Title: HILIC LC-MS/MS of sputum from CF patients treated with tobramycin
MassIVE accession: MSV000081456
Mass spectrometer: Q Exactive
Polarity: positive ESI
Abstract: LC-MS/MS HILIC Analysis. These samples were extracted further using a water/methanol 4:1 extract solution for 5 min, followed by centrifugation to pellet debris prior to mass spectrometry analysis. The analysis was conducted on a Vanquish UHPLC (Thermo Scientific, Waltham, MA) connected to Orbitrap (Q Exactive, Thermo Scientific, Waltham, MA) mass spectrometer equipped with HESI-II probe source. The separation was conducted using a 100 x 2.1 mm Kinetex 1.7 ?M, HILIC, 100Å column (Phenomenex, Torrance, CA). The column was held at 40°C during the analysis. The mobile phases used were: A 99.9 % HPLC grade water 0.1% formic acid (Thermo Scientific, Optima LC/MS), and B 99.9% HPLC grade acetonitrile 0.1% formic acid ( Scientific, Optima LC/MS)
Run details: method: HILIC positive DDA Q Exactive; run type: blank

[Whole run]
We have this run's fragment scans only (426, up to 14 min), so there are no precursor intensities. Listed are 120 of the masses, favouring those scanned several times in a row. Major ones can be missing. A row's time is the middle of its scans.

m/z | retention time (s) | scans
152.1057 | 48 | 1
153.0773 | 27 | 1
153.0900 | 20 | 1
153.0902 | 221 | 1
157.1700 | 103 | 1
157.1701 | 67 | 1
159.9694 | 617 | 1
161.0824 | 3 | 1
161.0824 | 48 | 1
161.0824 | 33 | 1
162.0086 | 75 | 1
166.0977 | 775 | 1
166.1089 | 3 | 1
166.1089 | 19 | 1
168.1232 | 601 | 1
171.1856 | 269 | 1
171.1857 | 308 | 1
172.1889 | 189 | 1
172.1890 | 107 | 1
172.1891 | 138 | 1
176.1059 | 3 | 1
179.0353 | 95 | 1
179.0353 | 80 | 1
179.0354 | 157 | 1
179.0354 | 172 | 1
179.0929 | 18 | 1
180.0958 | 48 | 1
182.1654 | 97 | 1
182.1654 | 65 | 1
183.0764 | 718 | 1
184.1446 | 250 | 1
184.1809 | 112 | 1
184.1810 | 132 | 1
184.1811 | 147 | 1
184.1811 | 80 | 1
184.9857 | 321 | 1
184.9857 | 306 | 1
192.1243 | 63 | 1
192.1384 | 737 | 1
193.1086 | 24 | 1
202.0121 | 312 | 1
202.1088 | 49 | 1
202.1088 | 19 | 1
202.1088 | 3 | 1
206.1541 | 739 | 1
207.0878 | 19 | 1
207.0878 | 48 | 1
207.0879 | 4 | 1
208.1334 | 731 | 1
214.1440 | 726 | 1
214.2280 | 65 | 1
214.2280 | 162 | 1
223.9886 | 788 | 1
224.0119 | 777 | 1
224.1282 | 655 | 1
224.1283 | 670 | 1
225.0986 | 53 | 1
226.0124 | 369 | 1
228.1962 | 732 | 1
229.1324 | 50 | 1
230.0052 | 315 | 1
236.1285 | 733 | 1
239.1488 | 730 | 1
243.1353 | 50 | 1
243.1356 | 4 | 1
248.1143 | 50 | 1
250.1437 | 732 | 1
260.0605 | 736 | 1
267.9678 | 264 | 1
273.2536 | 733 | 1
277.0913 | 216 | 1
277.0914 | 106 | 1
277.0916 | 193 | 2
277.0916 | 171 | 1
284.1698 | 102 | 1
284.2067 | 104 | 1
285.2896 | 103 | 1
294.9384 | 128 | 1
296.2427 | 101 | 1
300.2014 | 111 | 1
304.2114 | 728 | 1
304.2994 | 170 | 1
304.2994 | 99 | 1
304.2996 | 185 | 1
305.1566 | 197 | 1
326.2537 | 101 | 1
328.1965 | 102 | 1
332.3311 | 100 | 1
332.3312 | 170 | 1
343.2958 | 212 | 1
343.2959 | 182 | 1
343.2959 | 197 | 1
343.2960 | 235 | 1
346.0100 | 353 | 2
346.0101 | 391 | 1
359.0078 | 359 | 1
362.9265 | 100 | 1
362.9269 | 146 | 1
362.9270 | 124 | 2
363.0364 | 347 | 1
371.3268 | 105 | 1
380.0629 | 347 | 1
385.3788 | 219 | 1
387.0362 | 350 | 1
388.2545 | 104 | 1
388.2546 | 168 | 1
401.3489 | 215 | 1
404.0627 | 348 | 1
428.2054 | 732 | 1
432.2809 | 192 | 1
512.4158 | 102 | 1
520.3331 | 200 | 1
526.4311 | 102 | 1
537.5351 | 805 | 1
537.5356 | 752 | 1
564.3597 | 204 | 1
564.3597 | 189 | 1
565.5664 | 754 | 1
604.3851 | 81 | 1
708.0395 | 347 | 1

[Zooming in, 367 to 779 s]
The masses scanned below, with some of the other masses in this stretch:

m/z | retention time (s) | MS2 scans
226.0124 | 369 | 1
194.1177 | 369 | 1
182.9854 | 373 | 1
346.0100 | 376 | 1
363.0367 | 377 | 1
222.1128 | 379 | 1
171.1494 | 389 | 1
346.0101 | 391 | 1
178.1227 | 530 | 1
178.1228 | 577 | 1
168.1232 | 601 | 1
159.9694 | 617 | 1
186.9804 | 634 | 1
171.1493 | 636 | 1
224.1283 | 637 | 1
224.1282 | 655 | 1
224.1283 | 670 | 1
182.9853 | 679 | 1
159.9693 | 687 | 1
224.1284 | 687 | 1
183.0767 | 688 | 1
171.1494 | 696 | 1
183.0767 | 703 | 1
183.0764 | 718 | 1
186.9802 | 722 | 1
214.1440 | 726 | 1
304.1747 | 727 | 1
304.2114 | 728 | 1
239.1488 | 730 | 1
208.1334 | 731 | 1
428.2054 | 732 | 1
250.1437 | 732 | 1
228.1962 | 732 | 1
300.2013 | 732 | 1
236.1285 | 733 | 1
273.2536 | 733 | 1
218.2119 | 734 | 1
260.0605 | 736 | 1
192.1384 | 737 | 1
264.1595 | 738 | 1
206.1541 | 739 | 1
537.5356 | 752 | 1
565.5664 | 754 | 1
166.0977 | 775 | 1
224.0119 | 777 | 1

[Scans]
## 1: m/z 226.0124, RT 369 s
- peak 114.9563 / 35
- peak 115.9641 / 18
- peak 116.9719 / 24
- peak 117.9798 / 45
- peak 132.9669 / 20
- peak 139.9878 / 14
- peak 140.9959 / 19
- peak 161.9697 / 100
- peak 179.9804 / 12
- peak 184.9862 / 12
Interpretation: Reads as inorganic or metal-containing ion. Confidence 0.80.

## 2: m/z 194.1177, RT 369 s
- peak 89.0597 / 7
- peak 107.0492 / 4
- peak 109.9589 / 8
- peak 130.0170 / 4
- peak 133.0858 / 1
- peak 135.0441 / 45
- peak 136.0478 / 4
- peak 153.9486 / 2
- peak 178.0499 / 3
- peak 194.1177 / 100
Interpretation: Ion formula C11H16NO2+; adduct and structure open. Confidence 0.99.
Annotated peaks:
  m/z 107.0492 C7H7O+ (loss of C4H9NO)
  m/z 135.0441 C8H7O2+ (loss of C3H9N)
  m/z 194.1177 C11H16NO2+ precursor

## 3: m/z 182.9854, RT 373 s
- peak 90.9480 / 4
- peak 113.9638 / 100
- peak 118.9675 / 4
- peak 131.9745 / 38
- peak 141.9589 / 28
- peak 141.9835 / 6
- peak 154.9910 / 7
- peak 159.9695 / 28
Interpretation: Reads as inorganic or metal-containing ion. Confidence 0.80.

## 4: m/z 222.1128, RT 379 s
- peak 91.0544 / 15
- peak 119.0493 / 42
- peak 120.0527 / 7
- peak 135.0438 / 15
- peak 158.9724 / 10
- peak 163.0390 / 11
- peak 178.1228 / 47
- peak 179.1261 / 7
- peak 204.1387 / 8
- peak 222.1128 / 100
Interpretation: Ion formula C12H16NO3+; adduct and structure open. Confidence 1.00.
Annotated peaks:
  m/z 91.0544 C7H7+
  m/z 119.0493 C8H7O+
  m/z 135.0438 C8H7O2+ (loss of C4H9NO)
  m/z 163.0390 C9H7O3+ (loss of C3H9N)
  m/z 178.1228 C11H16NO+ (loss of CO2)
  m/z 222.1128 C12H16NO3+ precursor

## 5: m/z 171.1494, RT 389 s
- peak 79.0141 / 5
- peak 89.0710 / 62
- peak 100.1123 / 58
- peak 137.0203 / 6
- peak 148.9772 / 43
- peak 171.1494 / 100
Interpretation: Ion C9H19N2O+, likely [M+H]+ of C9H18N2O; structure open. Confidence 0.94.
Ranked candidates for C9H18N2O [M+H]+:
  1-Cyclohexyl-3-ethylurea, CCNC(=O)NC1CCCCC1 10%
  2-amino-N-cyclohexylpropanamide, CC(N)C(=O)NC1CCCCC1 5%
  not listed 85%
Annotated peaks:
  m/z 89.0710 C3H9N2O+ (loss of C6H10)
  m/z 100.1123 C6H14N+ (loss of C3H5NO)
  m/z 171.1494 C9H19N2O+ precursor

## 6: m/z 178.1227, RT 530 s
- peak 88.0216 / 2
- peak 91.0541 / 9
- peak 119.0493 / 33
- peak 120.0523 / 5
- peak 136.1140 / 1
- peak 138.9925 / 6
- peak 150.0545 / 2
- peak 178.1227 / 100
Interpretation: Ion formula C11H16NO+; adduct and structure open. Confidence 1.00.
Annotated peaks:
  m/z 91.0541 C7H7+ (loss of C4H9NO)
  m/z 119.0493 C8H7O+ (loss of C3H9N)
  m/z 178.1227 C11H16NO+ precursor

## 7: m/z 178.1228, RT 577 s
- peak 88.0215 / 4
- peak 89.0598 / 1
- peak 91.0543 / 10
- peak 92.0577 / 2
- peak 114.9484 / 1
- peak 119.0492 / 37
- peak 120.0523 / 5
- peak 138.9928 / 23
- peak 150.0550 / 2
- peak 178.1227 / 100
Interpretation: Ion formula C11H16NO+; adduct and structure open. Confidence 0.94.
Annotated peaks:
  m/z 91.0543 C7H7+ (loss of C4H9NO)
  m/z 119.0492 C8H7O+ (loss of C3H9N)
  m/z 178.1227 C11H16NO+ precursor

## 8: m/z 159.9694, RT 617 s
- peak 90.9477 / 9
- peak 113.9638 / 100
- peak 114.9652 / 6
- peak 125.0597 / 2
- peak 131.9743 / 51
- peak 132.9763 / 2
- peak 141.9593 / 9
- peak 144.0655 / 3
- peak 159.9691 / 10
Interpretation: Reads as inorganic or metal-containing ion. Confidence 0.80.

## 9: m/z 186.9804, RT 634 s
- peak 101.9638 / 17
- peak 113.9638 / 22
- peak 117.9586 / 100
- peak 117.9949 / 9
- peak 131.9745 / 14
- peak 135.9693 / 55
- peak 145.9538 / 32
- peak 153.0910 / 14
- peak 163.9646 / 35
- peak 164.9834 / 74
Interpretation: Reads as inorganic or metal-containing ion. Confidence 0.80.

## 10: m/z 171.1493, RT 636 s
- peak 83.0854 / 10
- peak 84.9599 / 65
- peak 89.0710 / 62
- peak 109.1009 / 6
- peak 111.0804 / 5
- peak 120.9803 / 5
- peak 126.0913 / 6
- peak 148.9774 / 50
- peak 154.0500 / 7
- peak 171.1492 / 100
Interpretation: Ion formula C9H19N2O+; adduct and structure open. A better scan would help confirm this.

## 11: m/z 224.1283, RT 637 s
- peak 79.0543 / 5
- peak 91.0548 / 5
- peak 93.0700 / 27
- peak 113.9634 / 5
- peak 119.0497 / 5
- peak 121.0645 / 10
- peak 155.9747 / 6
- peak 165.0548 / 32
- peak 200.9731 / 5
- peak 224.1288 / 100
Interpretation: Ion formula C12H18NO3+; adduct and structure open. Confidence 1.00.
Annotated peaks:
  m/z 79.0543 C6H7+
  m/z 91.0548 C7H7+
  m/z 93.0700 C7H9+
  m/z 119.0497 C8H7O+
  m/z 121.0645 C8H9O+
  m/z 165.0548 C9H9O3+ (loss of C3H9N)
  m/z 224.1288 C12H18NO3+ precursor

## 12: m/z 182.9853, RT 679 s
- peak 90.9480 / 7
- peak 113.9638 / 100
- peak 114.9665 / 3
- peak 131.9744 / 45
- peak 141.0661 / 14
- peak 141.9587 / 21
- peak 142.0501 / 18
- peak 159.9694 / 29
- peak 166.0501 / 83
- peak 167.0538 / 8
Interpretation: Reads as inorganic or metal-containing ion. A better scan would help confirm this. Confidence 0.78.

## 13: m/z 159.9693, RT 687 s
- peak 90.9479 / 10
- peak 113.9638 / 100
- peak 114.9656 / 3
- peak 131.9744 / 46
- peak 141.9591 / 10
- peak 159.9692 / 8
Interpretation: Reads as inorganic or metal-containing ion. Confidence 0.80.

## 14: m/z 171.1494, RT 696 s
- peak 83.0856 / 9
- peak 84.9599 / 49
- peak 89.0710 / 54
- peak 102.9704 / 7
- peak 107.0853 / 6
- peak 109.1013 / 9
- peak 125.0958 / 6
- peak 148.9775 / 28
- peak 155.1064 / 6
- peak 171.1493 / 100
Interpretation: Ion C9H19N2O+, likely [M+H]+ of C9H18N2O; structure open.

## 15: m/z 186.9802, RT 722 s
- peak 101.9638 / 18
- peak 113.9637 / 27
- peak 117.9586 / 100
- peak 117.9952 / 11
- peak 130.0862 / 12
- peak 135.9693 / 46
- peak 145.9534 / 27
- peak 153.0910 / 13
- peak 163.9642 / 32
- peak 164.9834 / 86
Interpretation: Reads as inorganic or metal-containing ion. Confidence 0.80.

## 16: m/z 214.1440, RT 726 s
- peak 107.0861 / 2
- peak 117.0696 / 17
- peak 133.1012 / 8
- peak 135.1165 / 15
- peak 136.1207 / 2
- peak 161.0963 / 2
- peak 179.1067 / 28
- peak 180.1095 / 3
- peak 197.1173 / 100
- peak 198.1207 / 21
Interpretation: [M+NH4]+ of C11H16O3, probably Loliolide, CC1(C)CC(O)CC2(C)OC(=O)C=C12. Confidence 0.75.
Ranked candidates for C11H16O3 [M+NH4]+:
  Loliolide, CC1(C)CC(O)CC2(C)OC(=O)C=C12 75%
  8-hydroxy-5,5-dimethyl-4-oxatricyclo[5.2.1.02,6]decan-3-one, CC1(C)OC(=O)C2C3CC(O)C(C3)C21 7%
  not listed 18%
Annotated peaks:
  m/z 117.0696 C9H9+
  m/z 133.1012 C10H13+
  m/z 135.1165 C10H15+ (loss of CH5NO3)
  m/z 179.1067 C11H15O2+ (loss of H2O + NH3)
  m/z 197.1173 C11H17O3+ (loss of NH3)

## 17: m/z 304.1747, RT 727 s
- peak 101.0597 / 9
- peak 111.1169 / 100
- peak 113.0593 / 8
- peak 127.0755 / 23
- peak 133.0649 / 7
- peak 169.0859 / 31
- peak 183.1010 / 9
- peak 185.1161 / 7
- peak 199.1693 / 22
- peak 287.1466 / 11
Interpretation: Candidate ion formulas, none certain: C14H26NO6+ 0.81. Under C14H26NO6+: fragment formulas: 199.1693 C12H23O2+, 183.1010 C10H15O3+, 169.0859 C9H13O3+, 133.0649 C9H9O+, 127.0755 C7H11O2+, 113.0593 C6H9O2+, 111.1169 C8H15+, 101.0597 C5H9O2+.

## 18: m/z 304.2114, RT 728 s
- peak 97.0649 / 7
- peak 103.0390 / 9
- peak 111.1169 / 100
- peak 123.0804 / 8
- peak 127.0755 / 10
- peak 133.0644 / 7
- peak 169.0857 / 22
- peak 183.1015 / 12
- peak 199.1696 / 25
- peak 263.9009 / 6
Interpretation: Candidate ion formulas, none certain: C15H30NO5+ 0.55. Under C15H30NO5+: assigned product ions: 199.1696 C12H23O2+, 133.0644 C9H9O+, 127.0755 C7H11O2+, 123.0804 C8H11O+, 111.1169 C8H15+, 103.0390 C4H7O3+, 97.0649 C6H9O+.

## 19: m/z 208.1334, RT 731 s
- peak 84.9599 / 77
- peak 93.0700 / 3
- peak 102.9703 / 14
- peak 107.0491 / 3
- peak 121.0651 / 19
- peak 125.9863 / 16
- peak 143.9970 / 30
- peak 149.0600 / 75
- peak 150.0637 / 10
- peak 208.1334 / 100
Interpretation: Ion formula C12H18NO2+; adduct and structure open.

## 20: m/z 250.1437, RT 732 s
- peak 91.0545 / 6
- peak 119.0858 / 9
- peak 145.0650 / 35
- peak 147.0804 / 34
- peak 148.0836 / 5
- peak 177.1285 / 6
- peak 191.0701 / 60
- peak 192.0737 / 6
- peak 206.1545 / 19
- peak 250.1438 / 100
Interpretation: Ion formula C14H20NO3+; adduct and structure open. Confidence 0.99.
Annotated peaks:
  m/z 91.0545 C7H7+
  m/z 119.0858 C9H11+
  m/z 145.0650 C10H9O+
  m/z 147.0804 C10H11O+
  m/z 191.0701 C11H11O3+ (loss of C3H9N)
  m/z 206.1545 C13H20NO+ (loss of CO2)
  m/z 250.1438 C14H20NO3+ precursor

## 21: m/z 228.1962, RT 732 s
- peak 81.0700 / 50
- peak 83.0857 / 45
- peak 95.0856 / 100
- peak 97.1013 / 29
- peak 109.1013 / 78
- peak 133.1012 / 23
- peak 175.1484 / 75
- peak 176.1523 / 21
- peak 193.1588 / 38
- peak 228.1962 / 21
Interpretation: Ion formula C13H26NO2+; adduct and structure open. Confidence 1.00.
Annotated peaks:
  m/z 81.0700 C6H9+
  m/z 83.0857 C6H11+
  m/z 95.0856 C7H11+
  m/z 97.1013 C7H13+
  m/z 109.1013 C8H13+
  m/z 133.1012 C10H13+
  m/z 175.1484 C13H19+ (loss of 2 H2O + NH3)
  m/z 193.1588 C13H21O+ (loss of H2O + NH3)
  m/z 228.1962 C13H26NO2+ precursor

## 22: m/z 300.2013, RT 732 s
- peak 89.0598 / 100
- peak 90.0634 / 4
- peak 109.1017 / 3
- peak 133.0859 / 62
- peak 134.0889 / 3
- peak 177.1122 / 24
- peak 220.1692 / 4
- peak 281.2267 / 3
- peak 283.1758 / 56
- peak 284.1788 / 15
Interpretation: [M+NH4]+ of C12H26O7: Hexaethylene glycol, OCCOCCOCCOCCOCCOCCO, or an isomer much like it. Confidence 0.93.
Ranked candidates for C12H26O7 [M+NH4]+:
  Hexaethylene glycol, OCCOCCOCCOCCOCCOCCO 46%
  not listed 54%
Annotated peaks:
  m/z 89.0598 C4H9O2+
  m/z 133.0859 C6H13O3+
  m/z 283.1758 C12H27O7+ (loss of NH3)

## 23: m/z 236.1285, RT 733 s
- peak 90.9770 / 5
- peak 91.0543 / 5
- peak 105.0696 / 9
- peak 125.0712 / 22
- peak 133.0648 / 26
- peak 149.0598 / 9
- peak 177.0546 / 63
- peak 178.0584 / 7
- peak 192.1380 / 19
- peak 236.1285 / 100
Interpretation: Ion formula C13H18NO3+; adduct and structure open. Confidence 1.00.
Annotated peaks:
  m/z 91.0543 C7H7+
  m/z 105.0696 C8H9+
  m/z 133.0648 C9H9O+
  m/z 149.0598 C9H9O2+ (loss of C4H9NO)
  m/z 177.0546 C10H9O3+ (loss of C3H9N)
  m/z 192.1380 C12H18NO+ (loss of CO2)
  m/z 236.1285 C13H18NO3+ precursor

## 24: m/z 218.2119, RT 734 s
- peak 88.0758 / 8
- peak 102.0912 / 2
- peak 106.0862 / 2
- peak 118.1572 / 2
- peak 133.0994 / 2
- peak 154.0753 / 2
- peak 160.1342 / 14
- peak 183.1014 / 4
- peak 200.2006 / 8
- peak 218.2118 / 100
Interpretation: Best ion formula, uncertain: C12H28NO2+. A better scan would help confirm this. Confidence 0.90.
Annotated peaks:
  m/z 88.0758 C4H10NO+
  m/z 102.0912 C5H12NO+
  m/z 106.0862 C4H12NO2+
  m/z 160.1342 C8H18NO2+ (loss of C4H10)
  m/z 200.2006 C12H26NO+ (loss of H2O)
  m/z 218.2118 C12H28NO2+ precursor

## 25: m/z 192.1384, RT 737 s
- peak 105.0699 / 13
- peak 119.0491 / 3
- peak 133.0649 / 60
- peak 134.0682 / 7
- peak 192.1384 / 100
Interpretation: Ion formula C12H18NO+; adduct and structure open. Confidence 1.00.
Ranked candidates for C12H18NO [M]+:
  trimethyl-[2-(4-methylphenyl)-2-oxoethyl]azanium, Cc1ccc(C(=O)C[N+](C)(C)C)cc1 28%
  not listed 72%
Annotated peaks:
  m/z 105.0699 C8H9+ (loss of C4H9NO)
  m/z 119.0491 C8H7O+ (loss of C4H11N)
  m/z 133.0649 C9H9O+ (loss of C3H9N)
  m/z 192.1384 C12H18NO+ precursor

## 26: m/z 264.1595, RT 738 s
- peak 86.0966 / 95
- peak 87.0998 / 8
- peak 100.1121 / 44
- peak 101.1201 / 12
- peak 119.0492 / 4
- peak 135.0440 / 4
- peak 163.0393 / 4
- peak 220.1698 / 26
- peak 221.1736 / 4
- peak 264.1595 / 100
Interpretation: Best ion formula, uncertain: C15H22NO3+. Confidence 0.60.
Annotated peaks:
  m/z 86.0966 C5H12N+
  m/z 100.1121 C6H14N+
  m/z 119.0492 C8H7O+
  m/z 135.0440 C8H7O2+
  m/z 220.1698 C14H22NO+ (loss of CO2)
  m/z 264.1595 C15H22NO3+ precursor

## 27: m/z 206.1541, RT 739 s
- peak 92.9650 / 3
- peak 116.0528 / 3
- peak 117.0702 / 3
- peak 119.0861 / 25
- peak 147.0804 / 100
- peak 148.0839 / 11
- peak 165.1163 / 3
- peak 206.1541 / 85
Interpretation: Ion formula C13H20NO+; adduct and structure open. Confidence 1.00.
Ranked candidates:
  CC(=O)c1ccc(CC[N+](C)(C)C)cc1 as [M]+ (in silico) 13%
  CCCNC1CCc2c(O)cccc2C1 as [M+H]+ 13%
  not listed 74%
Annotated peaks:
  m/z 119.0861 C9H11+ (loss of C4H9NO)
  m/z 147.0804 C10H11O+ (loss of C3H9N)
  m/z 206.1541 C13H20NO+ precursor

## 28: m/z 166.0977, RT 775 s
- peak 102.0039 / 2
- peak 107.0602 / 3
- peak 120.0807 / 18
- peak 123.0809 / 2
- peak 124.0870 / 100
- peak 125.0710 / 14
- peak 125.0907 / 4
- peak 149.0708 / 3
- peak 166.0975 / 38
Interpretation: Ion C8H12N3O+, likely [M+H]+ of C8H11N3O; structure open. Confidence 0.85.
Annotated peaks:
  m/z 124.0870 C6H10N3+ (loss of C2H2O)
  m/z 125.0710 C6H9N2O+ (loss of C2H3N)
  m/z 166.0975 C8H12N3O+ precursor

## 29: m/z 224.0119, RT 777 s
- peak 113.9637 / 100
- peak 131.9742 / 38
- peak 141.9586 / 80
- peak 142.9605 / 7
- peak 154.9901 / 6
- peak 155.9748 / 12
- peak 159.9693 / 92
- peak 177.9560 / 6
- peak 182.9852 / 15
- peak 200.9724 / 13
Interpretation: Reads as inorganic or metal-containing ion. Confidence 0.80.

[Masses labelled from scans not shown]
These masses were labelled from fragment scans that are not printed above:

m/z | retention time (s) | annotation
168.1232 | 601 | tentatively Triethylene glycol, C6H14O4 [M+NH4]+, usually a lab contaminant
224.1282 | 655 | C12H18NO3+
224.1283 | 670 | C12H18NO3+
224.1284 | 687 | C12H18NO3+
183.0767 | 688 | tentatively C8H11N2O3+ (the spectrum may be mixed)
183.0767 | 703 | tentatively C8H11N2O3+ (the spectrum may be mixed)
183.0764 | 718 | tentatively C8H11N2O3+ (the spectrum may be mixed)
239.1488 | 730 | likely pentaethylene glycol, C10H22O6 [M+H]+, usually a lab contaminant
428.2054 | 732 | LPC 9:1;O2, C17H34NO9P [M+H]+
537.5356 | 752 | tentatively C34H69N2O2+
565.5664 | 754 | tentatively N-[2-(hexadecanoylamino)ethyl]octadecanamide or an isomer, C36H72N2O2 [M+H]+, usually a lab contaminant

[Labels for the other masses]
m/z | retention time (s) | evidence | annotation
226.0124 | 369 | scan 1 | probably an inorganic or metal-containing ion
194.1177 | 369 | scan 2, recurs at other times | C11H16NO2+ (perhaps background, or a peak's tail)
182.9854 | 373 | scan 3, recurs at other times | probably an inorganic or metal-containing ion (perhaps background, or a peak's tail)
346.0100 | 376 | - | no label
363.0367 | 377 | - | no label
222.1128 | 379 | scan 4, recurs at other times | C12H16NO3+ (perhaps background, or a peak's tail)
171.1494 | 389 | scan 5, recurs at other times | probably C9H18N2O [M+H]+ (perhaps background, or a peak's tail)
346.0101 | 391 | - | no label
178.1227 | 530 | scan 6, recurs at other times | C11H16NO+ (perhaps background, or a peak's tail)
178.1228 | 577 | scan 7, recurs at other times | C11H16NO+ (perhaps background, or a peak's tail)
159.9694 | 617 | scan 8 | probably an inorganic or metal-containing ion
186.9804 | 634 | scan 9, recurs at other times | probably an inorganic or metal-containing ion (perhaps background, or a peak's tail)
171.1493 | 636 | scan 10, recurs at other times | probably C9H19N2O+ (perhaps background, or a peak's tail)
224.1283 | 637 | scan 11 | C12H18NO3+
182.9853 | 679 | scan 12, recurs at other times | probably an inorganic or metal-containing ion (perhaps background, or a peak's tail)
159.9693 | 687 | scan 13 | probably an inorganic or metal-containing ion
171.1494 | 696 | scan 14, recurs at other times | probably C9H18N2O [M+H]+ (perhaps background, or a peak's tail)
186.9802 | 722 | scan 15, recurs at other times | probably an inorganic or metal-containing ion (perhaps background, or a peak's tail)
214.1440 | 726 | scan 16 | likely Loliolide, C11H16O3 [M+NH4]+
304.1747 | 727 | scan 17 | no label
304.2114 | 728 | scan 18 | no label
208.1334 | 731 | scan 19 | probably C12H18NO2+
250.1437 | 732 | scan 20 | C14H20NO3+
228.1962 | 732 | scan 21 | C13H26NO2+
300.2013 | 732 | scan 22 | Hexaethylene glycol or an isomer, C12H26O7 [M+NH4]+, usually a lab contaminant
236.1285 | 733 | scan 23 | C13H18NO3+
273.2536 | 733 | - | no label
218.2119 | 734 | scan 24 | tentatively C12H28NO2+
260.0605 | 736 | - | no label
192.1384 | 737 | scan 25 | C12H18NO+
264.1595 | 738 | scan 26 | tentatively C15H22NO3+
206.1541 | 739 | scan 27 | C13H20NO+
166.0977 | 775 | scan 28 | probably C8H11N3O [M+H]+
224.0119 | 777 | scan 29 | probably an inorganic or metal-containing ion